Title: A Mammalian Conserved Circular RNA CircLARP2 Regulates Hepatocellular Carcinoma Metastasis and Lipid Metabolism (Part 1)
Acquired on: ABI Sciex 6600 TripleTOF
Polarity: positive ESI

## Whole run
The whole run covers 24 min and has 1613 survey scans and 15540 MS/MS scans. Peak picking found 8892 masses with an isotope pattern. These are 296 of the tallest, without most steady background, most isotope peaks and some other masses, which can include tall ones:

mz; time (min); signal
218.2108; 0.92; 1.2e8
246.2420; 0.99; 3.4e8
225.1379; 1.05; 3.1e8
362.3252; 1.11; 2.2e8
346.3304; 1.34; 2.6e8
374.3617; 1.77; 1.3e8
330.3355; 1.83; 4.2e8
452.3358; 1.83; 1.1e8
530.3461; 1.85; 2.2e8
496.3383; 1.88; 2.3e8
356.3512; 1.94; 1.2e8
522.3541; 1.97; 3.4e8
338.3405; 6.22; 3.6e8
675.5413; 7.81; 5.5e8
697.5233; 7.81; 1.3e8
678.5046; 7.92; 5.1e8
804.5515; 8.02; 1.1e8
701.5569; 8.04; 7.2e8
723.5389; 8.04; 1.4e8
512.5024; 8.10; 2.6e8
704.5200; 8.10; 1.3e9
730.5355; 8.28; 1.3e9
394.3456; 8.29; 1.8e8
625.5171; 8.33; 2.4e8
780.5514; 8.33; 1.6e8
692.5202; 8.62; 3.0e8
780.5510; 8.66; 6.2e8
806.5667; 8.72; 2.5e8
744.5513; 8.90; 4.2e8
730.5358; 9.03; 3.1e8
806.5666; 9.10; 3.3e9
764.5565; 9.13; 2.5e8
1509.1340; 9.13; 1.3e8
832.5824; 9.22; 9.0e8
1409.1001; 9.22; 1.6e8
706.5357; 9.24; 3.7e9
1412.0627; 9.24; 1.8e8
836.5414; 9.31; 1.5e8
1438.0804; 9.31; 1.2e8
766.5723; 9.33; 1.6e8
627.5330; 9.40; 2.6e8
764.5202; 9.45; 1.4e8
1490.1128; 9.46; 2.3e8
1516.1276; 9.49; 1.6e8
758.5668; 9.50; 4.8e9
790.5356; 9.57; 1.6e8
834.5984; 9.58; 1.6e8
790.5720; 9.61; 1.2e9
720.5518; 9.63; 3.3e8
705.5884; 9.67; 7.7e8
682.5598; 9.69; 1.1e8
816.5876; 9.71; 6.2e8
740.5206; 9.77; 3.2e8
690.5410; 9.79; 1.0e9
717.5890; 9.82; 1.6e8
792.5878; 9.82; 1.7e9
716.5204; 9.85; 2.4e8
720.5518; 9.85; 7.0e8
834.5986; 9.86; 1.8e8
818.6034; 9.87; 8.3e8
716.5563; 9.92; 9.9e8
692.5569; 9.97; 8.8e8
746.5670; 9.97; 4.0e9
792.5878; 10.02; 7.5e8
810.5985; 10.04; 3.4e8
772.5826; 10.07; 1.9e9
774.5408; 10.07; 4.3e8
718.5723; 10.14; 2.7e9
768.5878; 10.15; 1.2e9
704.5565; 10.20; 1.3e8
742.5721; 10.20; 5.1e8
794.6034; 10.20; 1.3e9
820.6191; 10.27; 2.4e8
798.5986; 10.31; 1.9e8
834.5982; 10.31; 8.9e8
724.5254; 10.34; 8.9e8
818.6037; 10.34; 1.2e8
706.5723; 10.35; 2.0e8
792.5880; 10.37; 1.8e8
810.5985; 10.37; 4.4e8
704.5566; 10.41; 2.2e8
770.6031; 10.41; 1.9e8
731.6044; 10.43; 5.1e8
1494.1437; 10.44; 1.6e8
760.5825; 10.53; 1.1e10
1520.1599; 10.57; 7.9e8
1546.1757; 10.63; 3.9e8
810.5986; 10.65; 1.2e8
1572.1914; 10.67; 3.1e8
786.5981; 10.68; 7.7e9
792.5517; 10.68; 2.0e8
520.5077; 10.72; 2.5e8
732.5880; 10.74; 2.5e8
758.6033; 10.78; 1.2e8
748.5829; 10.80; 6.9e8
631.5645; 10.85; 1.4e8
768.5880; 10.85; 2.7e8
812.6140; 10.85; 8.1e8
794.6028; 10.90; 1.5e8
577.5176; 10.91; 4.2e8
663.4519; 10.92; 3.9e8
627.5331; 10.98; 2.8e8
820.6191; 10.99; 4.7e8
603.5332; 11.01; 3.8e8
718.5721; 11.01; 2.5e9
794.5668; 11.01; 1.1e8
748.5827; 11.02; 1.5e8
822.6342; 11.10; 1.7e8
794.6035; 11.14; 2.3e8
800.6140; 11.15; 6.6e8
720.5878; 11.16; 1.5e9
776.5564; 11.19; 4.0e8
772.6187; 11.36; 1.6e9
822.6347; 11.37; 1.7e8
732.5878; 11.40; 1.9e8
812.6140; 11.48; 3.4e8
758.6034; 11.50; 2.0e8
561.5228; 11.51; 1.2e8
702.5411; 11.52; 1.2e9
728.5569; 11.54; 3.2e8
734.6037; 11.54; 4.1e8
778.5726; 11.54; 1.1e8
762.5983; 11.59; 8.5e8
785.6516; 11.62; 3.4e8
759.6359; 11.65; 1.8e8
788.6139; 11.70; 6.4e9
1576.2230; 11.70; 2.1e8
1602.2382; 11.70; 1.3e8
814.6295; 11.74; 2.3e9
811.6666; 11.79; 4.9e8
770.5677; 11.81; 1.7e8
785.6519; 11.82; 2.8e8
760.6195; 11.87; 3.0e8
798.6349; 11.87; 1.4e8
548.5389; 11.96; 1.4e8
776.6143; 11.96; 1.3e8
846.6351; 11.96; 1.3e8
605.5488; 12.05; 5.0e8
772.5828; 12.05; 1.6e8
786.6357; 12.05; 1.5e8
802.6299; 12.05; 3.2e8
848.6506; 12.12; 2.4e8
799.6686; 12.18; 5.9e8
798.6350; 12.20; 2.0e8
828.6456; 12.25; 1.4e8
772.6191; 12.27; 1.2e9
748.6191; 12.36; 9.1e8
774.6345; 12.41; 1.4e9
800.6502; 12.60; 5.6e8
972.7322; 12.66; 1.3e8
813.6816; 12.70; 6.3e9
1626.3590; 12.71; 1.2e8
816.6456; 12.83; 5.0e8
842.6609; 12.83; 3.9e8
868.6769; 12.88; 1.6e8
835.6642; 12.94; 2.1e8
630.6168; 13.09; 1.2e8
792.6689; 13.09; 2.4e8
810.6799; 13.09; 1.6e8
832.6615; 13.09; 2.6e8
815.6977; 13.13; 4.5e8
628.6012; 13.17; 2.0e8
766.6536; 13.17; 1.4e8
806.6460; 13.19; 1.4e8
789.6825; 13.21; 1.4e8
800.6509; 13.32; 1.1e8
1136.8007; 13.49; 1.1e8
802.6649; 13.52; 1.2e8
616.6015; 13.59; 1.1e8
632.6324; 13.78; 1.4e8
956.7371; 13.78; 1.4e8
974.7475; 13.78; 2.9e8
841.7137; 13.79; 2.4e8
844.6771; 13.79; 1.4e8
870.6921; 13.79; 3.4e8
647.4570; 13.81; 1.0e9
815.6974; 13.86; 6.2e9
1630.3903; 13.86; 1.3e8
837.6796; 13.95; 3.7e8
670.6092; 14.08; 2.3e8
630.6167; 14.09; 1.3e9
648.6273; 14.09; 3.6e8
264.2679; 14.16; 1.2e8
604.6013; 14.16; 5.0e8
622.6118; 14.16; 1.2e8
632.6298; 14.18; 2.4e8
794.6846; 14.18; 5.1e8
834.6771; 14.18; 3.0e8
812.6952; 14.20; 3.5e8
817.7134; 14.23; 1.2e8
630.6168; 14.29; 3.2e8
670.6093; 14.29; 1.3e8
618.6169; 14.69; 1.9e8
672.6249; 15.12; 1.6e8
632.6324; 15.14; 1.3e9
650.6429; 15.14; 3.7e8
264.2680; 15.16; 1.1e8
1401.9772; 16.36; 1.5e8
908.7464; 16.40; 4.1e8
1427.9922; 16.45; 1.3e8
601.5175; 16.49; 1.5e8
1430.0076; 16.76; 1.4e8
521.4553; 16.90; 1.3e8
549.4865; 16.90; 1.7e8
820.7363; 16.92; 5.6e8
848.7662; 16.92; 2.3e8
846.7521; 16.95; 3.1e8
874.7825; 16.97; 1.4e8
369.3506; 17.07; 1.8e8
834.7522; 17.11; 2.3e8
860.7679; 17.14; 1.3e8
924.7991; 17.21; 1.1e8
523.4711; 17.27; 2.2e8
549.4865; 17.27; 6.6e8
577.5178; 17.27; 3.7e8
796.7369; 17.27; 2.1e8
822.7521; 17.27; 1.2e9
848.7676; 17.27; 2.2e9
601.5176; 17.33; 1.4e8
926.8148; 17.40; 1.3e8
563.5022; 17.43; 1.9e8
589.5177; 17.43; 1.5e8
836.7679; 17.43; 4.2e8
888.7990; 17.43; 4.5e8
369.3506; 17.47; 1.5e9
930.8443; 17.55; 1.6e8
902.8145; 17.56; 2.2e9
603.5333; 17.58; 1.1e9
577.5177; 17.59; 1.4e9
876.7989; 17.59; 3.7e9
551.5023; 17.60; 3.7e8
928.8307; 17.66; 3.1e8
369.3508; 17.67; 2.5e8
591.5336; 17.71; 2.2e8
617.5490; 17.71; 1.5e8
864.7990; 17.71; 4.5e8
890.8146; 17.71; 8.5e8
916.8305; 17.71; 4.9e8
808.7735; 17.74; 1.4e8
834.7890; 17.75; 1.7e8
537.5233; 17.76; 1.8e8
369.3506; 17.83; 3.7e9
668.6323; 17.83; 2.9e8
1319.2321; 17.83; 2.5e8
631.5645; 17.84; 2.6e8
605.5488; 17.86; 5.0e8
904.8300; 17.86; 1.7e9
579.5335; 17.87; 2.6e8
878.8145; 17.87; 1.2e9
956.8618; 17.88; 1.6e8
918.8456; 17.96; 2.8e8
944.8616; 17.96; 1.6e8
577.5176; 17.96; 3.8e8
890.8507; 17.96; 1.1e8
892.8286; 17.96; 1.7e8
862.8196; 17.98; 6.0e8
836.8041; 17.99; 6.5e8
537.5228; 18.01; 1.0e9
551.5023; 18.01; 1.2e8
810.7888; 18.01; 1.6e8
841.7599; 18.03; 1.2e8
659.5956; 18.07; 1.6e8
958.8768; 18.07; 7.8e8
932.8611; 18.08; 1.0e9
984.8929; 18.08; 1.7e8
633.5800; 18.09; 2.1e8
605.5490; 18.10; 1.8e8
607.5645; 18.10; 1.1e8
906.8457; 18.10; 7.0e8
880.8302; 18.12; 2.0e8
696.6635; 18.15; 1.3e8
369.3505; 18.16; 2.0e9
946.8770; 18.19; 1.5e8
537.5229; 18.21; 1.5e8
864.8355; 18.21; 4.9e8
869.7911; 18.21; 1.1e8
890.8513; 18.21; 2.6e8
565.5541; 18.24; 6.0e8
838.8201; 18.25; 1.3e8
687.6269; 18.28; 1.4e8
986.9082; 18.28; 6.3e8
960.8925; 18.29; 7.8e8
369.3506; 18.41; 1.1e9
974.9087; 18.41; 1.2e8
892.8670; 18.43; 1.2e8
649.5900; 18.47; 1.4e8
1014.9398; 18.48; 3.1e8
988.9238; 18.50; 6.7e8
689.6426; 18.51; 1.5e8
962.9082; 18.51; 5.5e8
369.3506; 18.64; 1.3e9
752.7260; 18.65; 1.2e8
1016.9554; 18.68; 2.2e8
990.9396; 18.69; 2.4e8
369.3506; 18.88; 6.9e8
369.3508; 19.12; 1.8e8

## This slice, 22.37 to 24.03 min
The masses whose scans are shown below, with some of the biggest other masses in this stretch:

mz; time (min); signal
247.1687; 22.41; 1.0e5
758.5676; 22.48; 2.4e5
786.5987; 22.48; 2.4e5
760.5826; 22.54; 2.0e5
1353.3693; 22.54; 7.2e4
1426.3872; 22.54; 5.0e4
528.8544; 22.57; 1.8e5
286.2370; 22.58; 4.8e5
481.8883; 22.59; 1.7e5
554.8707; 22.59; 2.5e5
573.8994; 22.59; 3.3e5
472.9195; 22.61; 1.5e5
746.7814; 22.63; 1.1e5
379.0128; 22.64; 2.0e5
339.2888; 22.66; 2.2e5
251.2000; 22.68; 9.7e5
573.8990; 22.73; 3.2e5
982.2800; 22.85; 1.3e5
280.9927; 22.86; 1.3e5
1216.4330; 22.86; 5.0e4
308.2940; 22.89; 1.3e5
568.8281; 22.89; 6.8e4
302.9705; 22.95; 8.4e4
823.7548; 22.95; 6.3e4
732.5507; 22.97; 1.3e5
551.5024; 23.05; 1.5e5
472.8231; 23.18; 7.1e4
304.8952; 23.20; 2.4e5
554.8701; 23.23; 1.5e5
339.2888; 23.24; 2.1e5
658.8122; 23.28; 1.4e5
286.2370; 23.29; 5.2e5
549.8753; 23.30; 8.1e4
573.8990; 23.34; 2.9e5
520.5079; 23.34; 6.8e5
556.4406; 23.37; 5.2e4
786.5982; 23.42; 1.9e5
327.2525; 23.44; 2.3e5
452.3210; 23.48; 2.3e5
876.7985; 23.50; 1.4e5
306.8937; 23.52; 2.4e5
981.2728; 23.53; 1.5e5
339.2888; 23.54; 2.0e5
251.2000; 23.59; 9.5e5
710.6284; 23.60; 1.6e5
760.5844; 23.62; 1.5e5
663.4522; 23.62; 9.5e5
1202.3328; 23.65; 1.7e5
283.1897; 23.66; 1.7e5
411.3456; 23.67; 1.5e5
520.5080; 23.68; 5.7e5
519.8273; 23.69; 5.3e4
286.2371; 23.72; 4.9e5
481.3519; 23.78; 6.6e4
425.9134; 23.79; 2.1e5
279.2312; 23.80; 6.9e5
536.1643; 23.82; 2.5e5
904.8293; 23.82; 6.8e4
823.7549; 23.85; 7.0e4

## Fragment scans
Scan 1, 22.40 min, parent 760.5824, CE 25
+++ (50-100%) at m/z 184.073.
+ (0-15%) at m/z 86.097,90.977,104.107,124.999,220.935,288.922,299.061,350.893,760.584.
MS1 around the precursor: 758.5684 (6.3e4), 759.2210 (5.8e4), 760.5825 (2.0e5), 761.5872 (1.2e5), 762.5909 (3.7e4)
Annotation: [M+H]+ of PC 34:1, C42H82NO8P (rule-based lipid annotation).
Peak assignments: 760.584: C42H83NO8P+ (precursor); 184.073: C5H15NO4P+

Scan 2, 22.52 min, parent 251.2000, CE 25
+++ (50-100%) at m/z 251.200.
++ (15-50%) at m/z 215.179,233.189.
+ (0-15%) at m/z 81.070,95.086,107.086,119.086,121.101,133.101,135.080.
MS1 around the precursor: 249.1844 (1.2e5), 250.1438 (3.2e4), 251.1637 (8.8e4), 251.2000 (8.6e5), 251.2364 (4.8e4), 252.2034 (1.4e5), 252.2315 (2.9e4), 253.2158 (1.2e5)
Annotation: The ion is C16H27O2+. Estimated probability 1.00.
Peak assignments: 251.200: C16H27O2+ (precursor); 233.189: C16H25O+; 215.179: C16H23+; 135.080: C9H11O+; 133.101: C10H13+; 121.101: C9H13+; 119.086: C9H11+; 107.086: C8H11+; 95.086: C7H11+; 81.070: C6H9+

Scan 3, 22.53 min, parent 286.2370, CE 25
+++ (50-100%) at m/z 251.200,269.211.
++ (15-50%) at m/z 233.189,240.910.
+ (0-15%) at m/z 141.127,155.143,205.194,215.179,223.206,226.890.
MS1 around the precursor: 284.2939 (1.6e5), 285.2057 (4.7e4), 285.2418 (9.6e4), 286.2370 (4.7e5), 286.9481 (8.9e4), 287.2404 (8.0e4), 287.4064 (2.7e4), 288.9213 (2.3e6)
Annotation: Likely formula C16H28O3 ([M+NH4]+, ion C16H32NO3+). Estimated probability 0.83.
Peak assignments: 269.211: C16H29O3+; 251.200: C16H27O2+; 233.189: C16H25O+; 223.206: C15H27O+; 215.179: C16H23+; 155.143: C10H19O+; 141.127: C9H17O+

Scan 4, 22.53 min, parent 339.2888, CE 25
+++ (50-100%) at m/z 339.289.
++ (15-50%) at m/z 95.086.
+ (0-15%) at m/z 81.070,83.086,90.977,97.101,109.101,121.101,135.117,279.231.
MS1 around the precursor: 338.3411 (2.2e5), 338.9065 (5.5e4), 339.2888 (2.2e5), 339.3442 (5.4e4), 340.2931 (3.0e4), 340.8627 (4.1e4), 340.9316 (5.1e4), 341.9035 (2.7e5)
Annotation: The ion is C21H39O3+. Estimated probability 1.00. Class: Glycerolipids.
Peak assignments: 339.289: C21H39O3+ (precursor); 279.231: C18H31O2+; 135.117: C10H15+; 121.101: C9H13+; 109.101: C8H13+; 97.101: C7H13+; 95.086: C7H11+; 83.086: C6H11+; 81.070: C6H9+

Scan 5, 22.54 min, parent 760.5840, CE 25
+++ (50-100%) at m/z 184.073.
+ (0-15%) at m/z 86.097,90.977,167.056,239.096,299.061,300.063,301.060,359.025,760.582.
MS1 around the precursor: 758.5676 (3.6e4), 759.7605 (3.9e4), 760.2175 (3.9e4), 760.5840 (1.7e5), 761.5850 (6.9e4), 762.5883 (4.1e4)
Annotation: Level 3: PC 34:1 | C42H82NO8P | [M+H]+.
Peak assignments: 760.582: C42H83NO8P+ (precursor); 184.073: C5H15NO4P+

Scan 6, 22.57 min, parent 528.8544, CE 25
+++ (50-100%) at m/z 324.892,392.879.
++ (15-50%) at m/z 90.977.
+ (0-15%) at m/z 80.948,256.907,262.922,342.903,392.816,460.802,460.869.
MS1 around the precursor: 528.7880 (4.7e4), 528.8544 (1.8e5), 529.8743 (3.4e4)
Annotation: Reads as inorganic or metal-containing ion. Estimated probability 0.80.

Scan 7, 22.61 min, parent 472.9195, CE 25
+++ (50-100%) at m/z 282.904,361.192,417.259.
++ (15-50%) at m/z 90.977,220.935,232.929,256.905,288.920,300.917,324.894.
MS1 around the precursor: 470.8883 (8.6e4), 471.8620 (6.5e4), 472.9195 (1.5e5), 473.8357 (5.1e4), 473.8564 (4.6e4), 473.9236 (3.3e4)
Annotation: Reads as inorganic or metal-containing ion. Estimated probability 0.80.

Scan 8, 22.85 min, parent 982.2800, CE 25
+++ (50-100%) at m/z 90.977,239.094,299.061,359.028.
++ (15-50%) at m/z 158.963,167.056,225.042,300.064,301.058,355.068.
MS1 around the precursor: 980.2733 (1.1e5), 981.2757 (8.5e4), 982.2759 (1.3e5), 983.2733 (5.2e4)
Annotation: Reads as siloxane background ion. Estimated probability 0.95.

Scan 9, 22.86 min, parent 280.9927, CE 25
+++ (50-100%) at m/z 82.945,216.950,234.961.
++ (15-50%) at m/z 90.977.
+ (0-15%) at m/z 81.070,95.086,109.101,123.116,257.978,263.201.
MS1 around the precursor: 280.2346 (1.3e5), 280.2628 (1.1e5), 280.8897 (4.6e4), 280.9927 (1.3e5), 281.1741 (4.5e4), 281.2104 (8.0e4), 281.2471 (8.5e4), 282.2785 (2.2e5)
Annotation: Formula: undetermined. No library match. The spectrum may be mixed.

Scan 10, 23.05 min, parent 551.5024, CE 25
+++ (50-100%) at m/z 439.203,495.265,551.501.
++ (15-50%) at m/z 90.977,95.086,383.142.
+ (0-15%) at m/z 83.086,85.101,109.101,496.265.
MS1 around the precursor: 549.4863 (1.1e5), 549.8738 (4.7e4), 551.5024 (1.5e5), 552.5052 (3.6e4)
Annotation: Ion formula probably C35H67O4+. Some main peaks are unassigned, so the spectrum may be mixed.

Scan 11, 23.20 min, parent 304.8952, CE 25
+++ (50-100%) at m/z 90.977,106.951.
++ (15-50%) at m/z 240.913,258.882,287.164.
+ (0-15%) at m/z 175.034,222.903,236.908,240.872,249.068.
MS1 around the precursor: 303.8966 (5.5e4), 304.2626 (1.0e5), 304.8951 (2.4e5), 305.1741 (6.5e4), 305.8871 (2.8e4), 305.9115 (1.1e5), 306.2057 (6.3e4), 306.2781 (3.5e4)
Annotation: Reads as inorganic or metal-containing ion. Estimated probability 0.80.

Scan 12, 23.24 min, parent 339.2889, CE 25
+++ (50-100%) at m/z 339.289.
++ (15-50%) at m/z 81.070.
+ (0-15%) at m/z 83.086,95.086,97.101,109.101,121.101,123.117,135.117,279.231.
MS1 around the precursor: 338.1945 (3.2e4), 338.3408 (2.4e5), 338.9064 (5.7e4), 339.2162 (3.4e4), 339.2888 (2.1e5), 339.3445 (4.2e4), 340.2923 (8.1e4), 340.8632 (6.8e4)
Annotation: The ion is C21H39O3+. Estimated probability 1.00. Class: Glycerolipids.
Peak assignments: 339.289: C21H39O3+ (precursor); 279.231: C18H31O2+; 135.117: C10H15+; 123.117: C9H15+; 121.101: C9H13+; 109.101: C8H13+; 97.101: C7H13+; 95.086: C7H11+; 83.086: C6H11+; 81.070: C6H9+

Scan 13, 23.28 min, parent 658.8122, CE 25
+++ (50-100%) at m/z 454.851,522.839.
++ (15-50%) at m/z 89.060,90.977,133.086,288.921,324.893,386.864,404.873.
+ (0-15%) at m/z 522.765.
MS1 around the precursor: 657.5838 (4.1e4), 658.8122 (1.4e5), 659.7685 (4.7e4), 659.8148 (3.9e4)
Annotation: Reads as inorganic or metal-containing ion. Estimated probability 0.80.

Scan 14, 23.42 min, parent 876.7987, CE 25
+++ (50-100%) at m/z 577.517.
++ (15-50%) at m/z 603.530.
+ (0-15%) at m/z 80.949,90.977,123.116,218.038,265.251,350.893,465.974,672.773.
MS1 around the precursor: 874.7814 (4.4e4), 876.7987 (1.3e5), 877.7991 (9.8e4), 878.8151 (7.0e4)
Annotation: The ion is C55H106NO6+.

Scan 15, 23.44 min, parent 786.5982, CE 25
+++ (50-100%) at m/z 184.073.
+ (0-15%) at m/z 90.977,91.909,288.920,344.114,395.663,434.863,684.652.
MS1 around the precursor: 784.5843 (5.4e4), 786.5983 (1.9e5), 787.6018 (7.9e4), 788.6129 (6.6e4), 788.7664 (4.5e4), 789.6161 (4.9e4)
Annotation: Lipid: PC 36:2 (C44H84NO8P, [M+H]+).
Peak assignments: 184.073: C5H15NO4P+

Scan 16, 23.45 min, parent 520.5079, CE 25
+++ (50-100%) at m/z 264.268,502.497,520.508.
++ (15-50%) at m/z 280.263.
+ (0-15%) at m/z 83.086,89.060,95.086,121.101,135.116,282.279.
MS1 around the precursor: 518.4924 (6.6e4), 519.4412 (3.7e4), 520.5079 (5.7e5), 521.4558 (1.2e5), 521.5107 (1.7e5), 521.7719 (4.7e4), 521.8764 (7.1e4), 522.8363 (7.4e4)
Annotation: ceramide; Cer 18:1;O2/16:0; C34H67NO3; [M+H-H2O]+.
Peak assignments: 520.508: C34H66NO2+ (precursor); 502.497: C34H64NO+; 282.279: C18H36NO+; 280.263: C18H34NO+; 264.268: C18H34N+; 135.116: C10H15+; 121.101: C9H13+; 95.086: C7H11+; 83.086: C6H11+

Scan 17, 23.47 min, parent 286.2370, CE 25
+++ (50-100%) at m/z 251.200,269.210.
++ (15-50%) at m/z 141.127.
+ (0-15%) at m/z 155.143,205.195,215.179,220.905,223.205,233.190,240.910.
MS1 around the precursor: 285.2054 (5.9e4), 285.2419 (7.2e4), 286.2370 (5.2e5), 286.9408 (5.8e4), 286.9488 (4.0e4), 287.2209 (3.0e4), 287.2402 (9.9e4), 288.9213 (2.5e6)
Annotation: Likely formula C16H28O3 ([M+NH4]+, ion C16H32NO3+). Estimated probability 0.84.
Peak assignments: 269.210: C16H29O3+; 251.200: C16H27O2+; 233.190: C16H25O+; 223.205: C15H27O+; 215.179: C16H23+; 205.195: C15H25+; 155.143: C10H19O+; 141.127: C9H17O+

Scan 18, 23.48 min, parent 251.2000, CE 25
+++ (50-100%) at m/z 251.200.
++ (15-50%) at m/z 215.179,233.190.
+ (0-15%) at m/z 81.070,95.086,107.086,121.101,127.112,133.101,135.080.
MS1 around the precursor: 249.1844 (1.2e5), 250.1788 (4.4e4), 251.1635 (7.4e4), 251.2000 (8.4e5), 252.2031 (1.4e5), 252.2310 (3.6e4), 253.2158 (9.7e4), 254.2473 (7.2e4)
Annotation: The ion is C16H27O2+. Estimated probability 1.00.
Peak assignments: 251.200: C16H27O2+ (precursor); 233.190: C16H25O+; 215.179: C16H23+; 135.080: C9H11O+; 133.101: C10H13+; 127.112: C8H15O+; 121.101: C9H13+; 107.086: C8H11+; 95.086: C7H11+; 81.070: C6H9+

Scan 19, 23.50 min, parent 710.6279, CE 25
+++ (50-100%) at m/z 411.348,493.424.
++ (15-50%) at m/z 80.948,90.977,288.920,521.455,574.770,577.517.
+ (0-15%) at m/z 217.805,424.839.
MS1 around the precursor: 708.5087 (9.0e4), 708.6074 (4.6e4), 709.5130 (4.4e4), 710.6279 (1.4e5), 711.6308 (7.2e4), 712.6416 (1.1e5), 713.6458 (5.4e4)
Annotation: Level 3: TG 40:1 | C43H80O6 | [M+NH4]+.
Peak assignments: 521.455: C33H61O4+; 493.424: C31H57O4+; 411.348: C25H47O4+

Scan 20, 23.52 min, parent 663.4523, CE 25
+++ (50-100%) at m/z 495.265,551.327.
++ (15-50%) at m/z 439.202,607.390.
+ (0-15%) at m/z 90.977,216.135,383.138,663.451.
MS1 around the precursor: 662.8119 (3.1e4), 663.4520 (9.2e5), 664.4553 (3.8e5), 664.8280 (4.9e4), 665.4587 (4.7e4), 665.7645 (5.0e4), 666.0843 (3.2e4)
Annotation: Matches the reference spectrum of Tris(2,4-di-tert-butylphenyl)phosphate. Formula C42H63O4P, ion [M+H]+, structure CC(C)(C)c1ccc(OP(=O)(Oc2ccc(C(C)(C)C)cc2C(C)(C)C)Oc2ccc(C(C)(C)C)cc2C(C)(C)C)c(C(C)(C)C)c1. Compound class: Organic acids and derivatives / Organic phosphoric acids and derivatives.
Peak assignments: 663.451: C42H64O4P+ (precursor); 607.390: C38H56O4P+; 495.265: C30H40O4P+; 439.202: C26H32O4P+

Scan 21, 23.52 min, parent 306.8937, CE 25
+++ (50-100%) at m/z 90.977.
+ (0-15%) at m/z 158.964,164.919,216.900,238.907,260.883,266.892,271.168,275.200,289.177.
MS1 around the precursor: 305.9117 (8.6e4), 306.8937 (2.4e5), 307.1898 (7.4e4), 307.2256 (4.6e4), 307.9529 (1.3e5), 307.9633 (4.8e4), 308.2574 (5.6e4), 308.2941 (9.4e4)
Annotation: Reads as inorganic or metal-containing ion. Estimated probability 0.80.

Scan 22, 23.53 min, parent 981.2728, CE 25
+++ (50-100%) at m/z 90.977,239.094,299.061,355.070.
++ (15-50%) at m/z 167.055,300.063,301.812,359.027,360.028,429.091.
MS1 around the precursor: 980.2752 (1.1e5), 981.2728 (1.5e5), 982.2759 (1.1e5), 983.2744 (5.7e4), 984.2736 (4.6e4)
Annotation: Reads as siloxane background ion. Estimated probability 0.95.

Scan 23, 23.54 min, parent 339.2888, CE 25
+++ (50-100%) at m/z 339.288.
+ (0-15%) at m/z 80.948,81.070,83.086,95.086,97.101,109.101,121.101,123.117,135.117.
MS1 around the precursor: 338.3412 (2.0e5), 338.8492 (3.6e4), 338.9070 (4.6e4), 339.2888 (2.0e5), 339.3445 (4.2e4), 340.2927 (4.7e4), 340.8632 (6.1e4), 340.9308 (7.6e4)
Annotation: The ion is C21H39O3+. Estimated probability 1.00. Class: Glycerolipids.
Peak assignments: 339.288: C21H39O3+ (precursor); 135.117: C10H15+; 123.117: C9H15+; 121.101: C9H13+; 109.101: C8H13+; 97.101: C7H13+; 95.086: C7H11+; 83.086: C6H11+; 81.070: C6H9+

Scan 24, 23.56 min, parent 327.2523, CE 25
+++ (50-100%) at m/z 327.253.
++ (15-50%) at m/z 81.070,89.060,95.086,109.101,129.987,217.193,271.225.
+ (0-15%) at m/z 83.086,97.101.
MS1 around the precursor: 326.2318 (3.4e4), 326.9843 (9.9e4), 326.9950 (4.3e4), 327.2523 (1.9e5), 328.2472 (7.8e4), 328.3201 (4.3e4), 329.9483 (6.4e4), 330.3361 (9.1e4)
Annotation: The ion is C19H35O4+. Estimated probability 0.97.
Peak assignments: 327.253: C19H35O4+ (precursor); 109.101: C8H13+; 97.101: C7H13+; 95.086: C7H11+; 83.086: C6H11+; 81.070: C6H9+

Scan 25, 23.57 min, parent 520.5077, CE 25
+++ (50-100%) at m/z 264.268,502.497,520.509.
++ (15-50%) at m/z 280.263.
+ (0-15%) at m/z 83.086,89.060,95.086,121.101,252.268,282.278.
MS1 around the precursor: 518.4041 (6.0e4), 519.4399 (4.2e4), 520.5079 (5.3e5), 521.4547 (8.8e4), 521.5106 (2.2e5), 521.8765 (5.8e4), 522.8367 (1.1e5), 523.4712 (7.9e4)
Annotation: Lipid: Cer 18:1;O2/16:0 (C34H67NO3, [M+H-H2O]+). Double-bond positions are not determined.
Peak assignments: 520.509: C34H66NO2+ (precursor); 502.497: C34H64NO+; 282.278: C18H36NO+; 280.263: C18H34NO+; 264.268: C18H34N+; 121.101: C9H13+; 95.086: C7H11+; 83.086: C6H11+

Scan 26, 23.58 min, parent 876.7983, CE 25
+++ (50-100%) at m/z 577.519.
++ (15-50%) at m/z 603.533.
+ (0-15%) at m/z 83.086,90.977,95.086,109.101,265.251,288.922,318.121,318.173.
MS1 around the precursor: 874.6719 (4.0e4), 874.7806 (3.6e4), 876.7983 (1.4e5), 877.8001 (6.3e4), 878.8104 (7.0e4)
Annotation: [M+NH4]+ of TG 52:2, C55H102O6 (rule-based lipid annotation). Sum composition; the individual chains are not resolved.
Peak assignments: 603.533: C39H71O4+; 577.519: C37H69O4+; 109.101: C8H13+; 95.086: C7H11+; 83.086: C6H11+

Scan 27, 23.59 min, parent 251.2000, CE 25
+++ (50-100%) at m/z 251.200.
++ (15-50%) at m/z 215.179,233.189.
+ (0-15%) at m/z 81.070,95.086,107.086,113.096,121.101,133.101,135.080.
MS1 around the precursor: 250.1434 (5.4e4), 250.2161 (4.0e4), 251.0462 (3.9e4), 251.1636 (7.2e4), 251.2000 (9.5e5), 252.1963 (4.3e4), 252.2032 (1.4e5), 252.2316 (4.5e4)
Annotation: The ion is C16H27O2+. Estimated probability 1.00.
Peak assignments: 251.200: C16H27O2+ (precursor); 233.189: C16H25O+; 215.179: C16H23+; 135.080: C9H11O+; 133.101: C10H13+; 121.101: C9H13+; 113.096: C7H13O+; 107.086: C8H11+; 95.086: C7H11+; 81.070: C6H9+

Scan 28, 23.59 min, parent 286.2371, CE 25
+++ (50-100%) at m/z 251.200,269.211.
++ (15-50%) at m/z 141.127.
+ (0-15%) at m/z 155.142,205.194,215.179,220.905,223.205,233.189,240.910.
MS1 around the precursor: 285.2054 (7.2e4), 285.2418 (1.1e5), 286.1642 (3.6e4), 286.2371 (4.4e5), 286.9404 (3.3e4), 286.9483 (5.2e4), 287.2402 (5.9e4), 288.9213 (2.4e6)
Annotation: Likely formula C16H28O3 ([M+NH4]+, ion C16H32NO3+). Estimated probability 0.84.
Peak assignments: 269.211: C16H29O3+; 251.200: C16H27O2+; 233.189: C16H25O+; 223.205: C15H27O+; 215.179: C16H23+; 205.194: C15H25+; 155.142: C10H19O+; 141.127: C9H17O+

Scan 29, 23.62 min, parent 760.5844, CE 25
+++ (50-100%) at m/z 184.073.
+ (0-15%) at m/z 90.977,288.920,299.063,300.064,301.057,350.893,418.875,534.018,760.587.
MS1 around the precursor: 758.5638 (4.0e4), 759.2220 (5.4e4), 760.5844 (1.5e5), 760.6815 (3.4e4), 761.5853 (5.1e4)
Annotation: phosphatidylcholine; PC 34:1; C42H82NO8P; [M+H]+.
Peak assignments: 760.587: C42H83NO8P+ (precursor); 184.073: C5H15NO4P+

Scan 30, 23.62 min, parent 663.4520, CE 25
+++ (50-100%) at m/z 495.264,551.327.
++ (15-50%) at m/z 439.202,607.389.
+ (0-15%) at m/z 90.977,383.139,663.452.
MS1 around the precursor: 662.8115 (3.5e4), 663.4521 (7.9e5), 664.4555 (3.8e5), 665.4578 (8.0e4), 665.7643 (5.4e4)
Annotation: Level 2: Tris(2,4-di-tert-butylphenyl)phosphate | C42H63O4P | [M+H]+ | CC(C)(C)c1ccc(OP(=O)(Oc2ccc(C(C)(C)C)cc2C(C)(C)C)Oc2ccc(C(C)(C)C)cc2C(C)(C)C)c(C(C)(C)C)c1. (Organic acids and derivatives / Organic phosphoric acids and derivatives).
Peak assignments: 663.452: C42H64O4P+ (precursor); 607.389: C38H56O4P+; 551.327: C34H48O4P+; 495.264: C30H40O4P+; 439.202: C26H32O4P+

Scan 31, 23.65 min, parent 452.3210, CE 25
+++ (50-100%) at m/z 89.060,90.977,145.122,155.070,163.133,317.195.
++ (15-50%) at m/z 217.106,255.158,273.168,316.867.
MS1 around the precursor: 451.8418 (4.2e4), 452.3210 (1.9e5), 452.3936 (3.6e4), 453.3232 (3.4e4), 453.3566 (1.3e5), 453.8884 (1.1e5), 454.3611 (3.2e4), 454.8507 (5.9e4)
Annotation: Likely Bis[2-(2-butoxyethoxy)ethyl] hexandioate, CCCCOCCOCCOC(=O)CCCCC(=O)OCCOCCOCCCC or a close isomer (C22H42O8, [M+NH4]+). Estimated probability 0.88.
Structure candidates for C22H42O8 [M+NH4]+, most likely first: 0.34 Bis[2-(2-butoxyethoxy)ethyl] hexandioate, CCCCOCCOCCOC(=O)CCCCC(=O)OCCOCCOCCCC; 0.04 bis[2-(2-butoxyethoxy)ethyl] 2-propylpropanedioate, CCCCOCCOCCOC(=O)C(CCC)C(=O)OCCOCCOCCCC; 0.04 bis[2-[2-(2-methylpropoxy)ethoxy]ethyl] hexanedioate, CC(C)COCCOCCOC(=O)CCCCC(=O)OCCOCCOCC(C)C; 0.03 bis[2-(2-butoxyethoxy)ethyl] 3-methylpentanedioate, CCCCOCCOCCOC(=O)CC(C)CC(=O)OCCOCCOCCCC; 0.55 other
Peak assignments: 217.106: C10H17O5+; 163.133: C8H19O3+; 155.070: C8H11O3+; 145.122: C8H17O2+; 89.060: C4H9O2+

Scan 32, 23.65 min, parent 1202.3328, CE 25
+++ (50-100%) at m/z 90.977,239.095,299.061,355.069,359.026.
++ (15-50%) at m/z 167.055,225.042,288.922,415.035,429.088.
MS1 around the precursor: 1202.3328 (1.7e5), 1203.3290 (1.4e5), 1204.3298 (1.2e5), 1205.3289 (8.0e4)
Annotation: Reads as siloxane background ion. Estimated probability 0.95.

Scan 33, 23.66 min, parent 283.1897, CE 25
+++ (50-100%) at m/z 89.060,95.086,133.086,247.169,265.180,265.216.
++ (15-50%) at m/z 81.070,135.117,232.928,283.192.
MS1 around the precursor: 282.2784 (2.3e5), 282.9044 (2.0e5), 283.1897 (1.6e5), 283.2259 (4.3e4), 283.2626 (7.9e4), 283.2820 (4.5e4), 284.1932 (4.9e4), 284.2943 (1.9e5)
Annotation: Likely formula C16H26O4 ([M+H]+, ion C16H27O4+). Estimated probability 0.78. The spectrum may be mixed.
Peak assignments: 283.192: C16H27O4+ (precursor); 265.180: C16H25O3+; 247.169: C16H23O2+; 135.117: C10H15+; 95.086: C7H11+; 81.070: C6H9+

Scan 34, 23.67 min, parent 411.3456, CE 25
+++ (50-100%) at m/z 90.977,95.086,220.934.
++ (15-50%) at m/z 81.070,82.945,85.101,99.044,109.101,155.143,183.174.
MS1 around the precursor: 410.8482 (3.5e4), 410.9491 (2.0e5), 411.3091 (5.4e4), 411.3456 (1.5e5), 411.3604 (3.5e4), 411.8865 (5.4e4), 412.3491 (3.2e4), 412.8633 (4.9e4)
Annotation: The ion is C25H47O4+. Possibly formed in the source. The spectrum may be mixed.

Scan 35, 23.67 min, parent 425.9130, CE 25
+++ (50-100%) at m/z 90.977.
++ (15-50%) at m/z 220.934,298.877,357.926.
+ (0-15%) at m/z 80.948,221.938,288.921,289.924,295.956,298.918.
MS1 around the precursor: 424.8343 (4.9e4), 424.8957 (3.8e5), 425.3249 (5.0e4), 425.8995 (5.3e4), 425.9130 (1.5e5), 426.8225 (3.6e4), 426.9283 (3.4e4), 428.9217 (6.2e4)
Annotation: Reads as inorganic or metal-containing ion. Estimated probability 0.80.

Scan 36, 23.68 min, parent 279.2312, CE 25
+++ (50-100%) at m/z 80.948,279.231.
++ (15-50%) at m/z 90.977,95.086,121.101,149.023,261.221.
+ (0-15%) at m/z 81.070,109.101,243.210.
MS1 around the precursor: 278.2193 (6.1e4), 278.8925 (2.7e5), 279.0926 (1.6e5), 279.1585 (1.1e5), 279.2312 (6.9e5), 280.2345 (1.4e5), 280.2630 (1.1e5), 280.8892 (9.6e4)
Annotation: The ion is C18H31O2+. The spectrum may be mixed.

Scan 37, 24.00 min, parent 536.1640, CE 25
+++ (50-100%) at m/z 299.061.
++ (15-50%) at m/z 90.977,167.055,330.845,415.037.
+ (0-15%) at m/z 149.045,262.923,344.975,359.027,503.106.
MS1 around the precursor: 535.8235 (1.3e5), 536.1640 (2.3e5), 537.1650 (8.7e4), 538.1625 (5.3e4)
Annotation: Reads as siloxane background ion. Estimated probability 0.95.

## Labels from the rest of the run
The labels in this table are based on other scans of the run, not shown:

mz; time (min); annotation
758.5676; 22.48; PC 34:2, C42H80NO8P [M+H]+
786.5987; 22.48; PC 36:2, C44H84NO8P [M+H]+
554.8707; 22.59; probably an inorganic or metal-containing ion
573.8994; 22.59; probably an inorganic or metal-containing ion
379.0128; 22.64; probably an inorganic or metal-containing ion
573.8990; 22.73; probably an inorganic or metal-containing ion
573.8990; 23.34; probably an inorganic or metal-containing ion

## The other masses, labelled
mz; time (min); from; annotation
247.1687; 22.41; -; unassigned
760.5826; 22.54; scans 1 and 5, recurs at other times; PC 34:1, C42H82NO8P [M+H]+ (perhaps background, or a peak's tail)
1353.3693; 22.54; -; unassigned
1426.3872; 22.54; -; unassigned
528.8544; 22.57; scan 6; probably an inorganic or metal-containing ion
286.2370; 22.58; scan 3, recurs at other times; probably C16H28O3 [M+NH4]+ (perhaps background, or a peak's tail)
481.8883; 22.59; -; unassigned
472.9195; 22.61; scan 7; probably an inorganic or metal-containing ion
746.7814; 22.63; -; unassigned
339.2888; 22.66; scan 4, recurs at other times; C21H39O3+ (perhaps background, or a peak's tail)
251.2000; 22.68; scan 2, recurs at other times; C16H27O2+ (perhaps background, or a peak's tail)
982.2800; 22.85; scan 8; probably a siloxane background ion
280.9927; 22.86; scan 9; unassigned
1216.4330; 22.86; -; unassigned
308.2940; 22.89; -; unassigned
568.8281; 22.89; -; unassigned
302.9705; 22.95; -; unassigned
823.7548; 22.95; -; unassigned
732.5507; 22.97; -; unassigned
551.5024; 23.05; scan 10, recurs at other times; tentatively C35H67O4+ (the spectrum may be mixed) (perhaps background, or a peak's tail)
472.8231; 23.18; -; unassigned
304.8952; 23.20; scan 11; probably an inorganic or metal-containing ion
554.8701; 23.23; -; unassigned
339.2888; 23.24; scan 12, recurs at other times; C21H39O3+ (perhaps background, or a peak's tail)
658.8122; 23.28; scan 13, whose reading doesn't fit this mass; unassigned
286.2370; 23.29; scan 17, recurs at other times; probably C16H28O3 [M+NH4]+ (perhaps background, or a peak's tail)
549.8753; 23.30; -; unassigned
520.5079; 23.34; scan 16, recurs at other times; Cer 18:1;O2/16:0, C34H67NO3 [M+H-H2O]+ (perhaps background, or a peak's tail)
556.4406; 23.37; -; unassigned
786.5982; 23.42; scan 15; PC 36:2, C44H84NO8P [M+H]+
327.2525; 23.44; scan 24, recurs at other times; C19H35O4+ (perhaps background, or a peak's tail)
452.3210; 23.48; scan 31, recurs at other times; likely Bis[2-(2-butoxyethoxy)ethyl] hexandioate or an isomer, C22H42O8 [M+NH4]+, usually a lab contaminant (perhaps background, or a peak's tail)
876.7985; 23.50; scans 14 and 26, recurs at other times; TG 52:2, C55H102O6 [M+NH4]+ (perhaps background, or a peak's tail)
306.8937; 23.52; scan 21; probably an inorganic or metal-containing ion
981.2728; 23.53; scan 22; probably a siloxane background ion
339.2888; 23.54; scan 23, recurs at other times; C21H39O3+ (perhaps background, or a peak's tail)
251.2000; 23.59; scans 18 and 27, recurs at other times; C16H27O2+ (perhaps background, or a peak's tail)
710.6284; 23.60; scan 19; TG 40:1, C43H80O6 [M+NH4]+
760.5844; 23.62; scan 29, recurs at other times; PC 34:1, C42H82NO8P [M+H]+ (perhaps background, or a peak's tail)
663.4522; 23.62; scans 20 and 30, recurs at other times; putatively Tris(2,4-di-tert-butylphenyl)phosphate, C42H63O4P [M+H]+, usually a lab contaminant (perhaps background, or a peak's tail)
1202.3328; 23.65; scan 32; probably a siloxane background ion
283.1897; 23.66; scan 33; probably C16H26O4 [M+H]+ (the spectrum may be mixed)
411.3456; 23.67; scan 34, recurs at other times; probably C25H47O4+ (the spectrum may be mixed) (perhaps background, or a peak's tail)
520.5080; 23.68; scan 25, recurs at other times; Cer 18:1;O2/16:0, C34H67NO3 [M+H-H2O]+ (perhaps background, or a peak's tail)
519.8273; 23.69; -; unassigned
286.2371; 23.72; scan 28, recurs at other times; probably C16H28O3 [M+NH4]+ (perhaps background, or a peak's tail)
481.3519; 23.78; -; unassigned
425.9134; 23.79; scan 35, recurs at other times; probably an inorganic or metal-containing ion (perhaps background, or a peak's tail)
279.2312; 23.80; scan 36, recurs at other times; probably C18H31O2+ (the spectrum may be mixed) (perhaps background, or a peak's tail)
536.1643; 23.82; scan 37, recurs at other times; probably a siloxane background ion (perhaps background, or a peak's tail)
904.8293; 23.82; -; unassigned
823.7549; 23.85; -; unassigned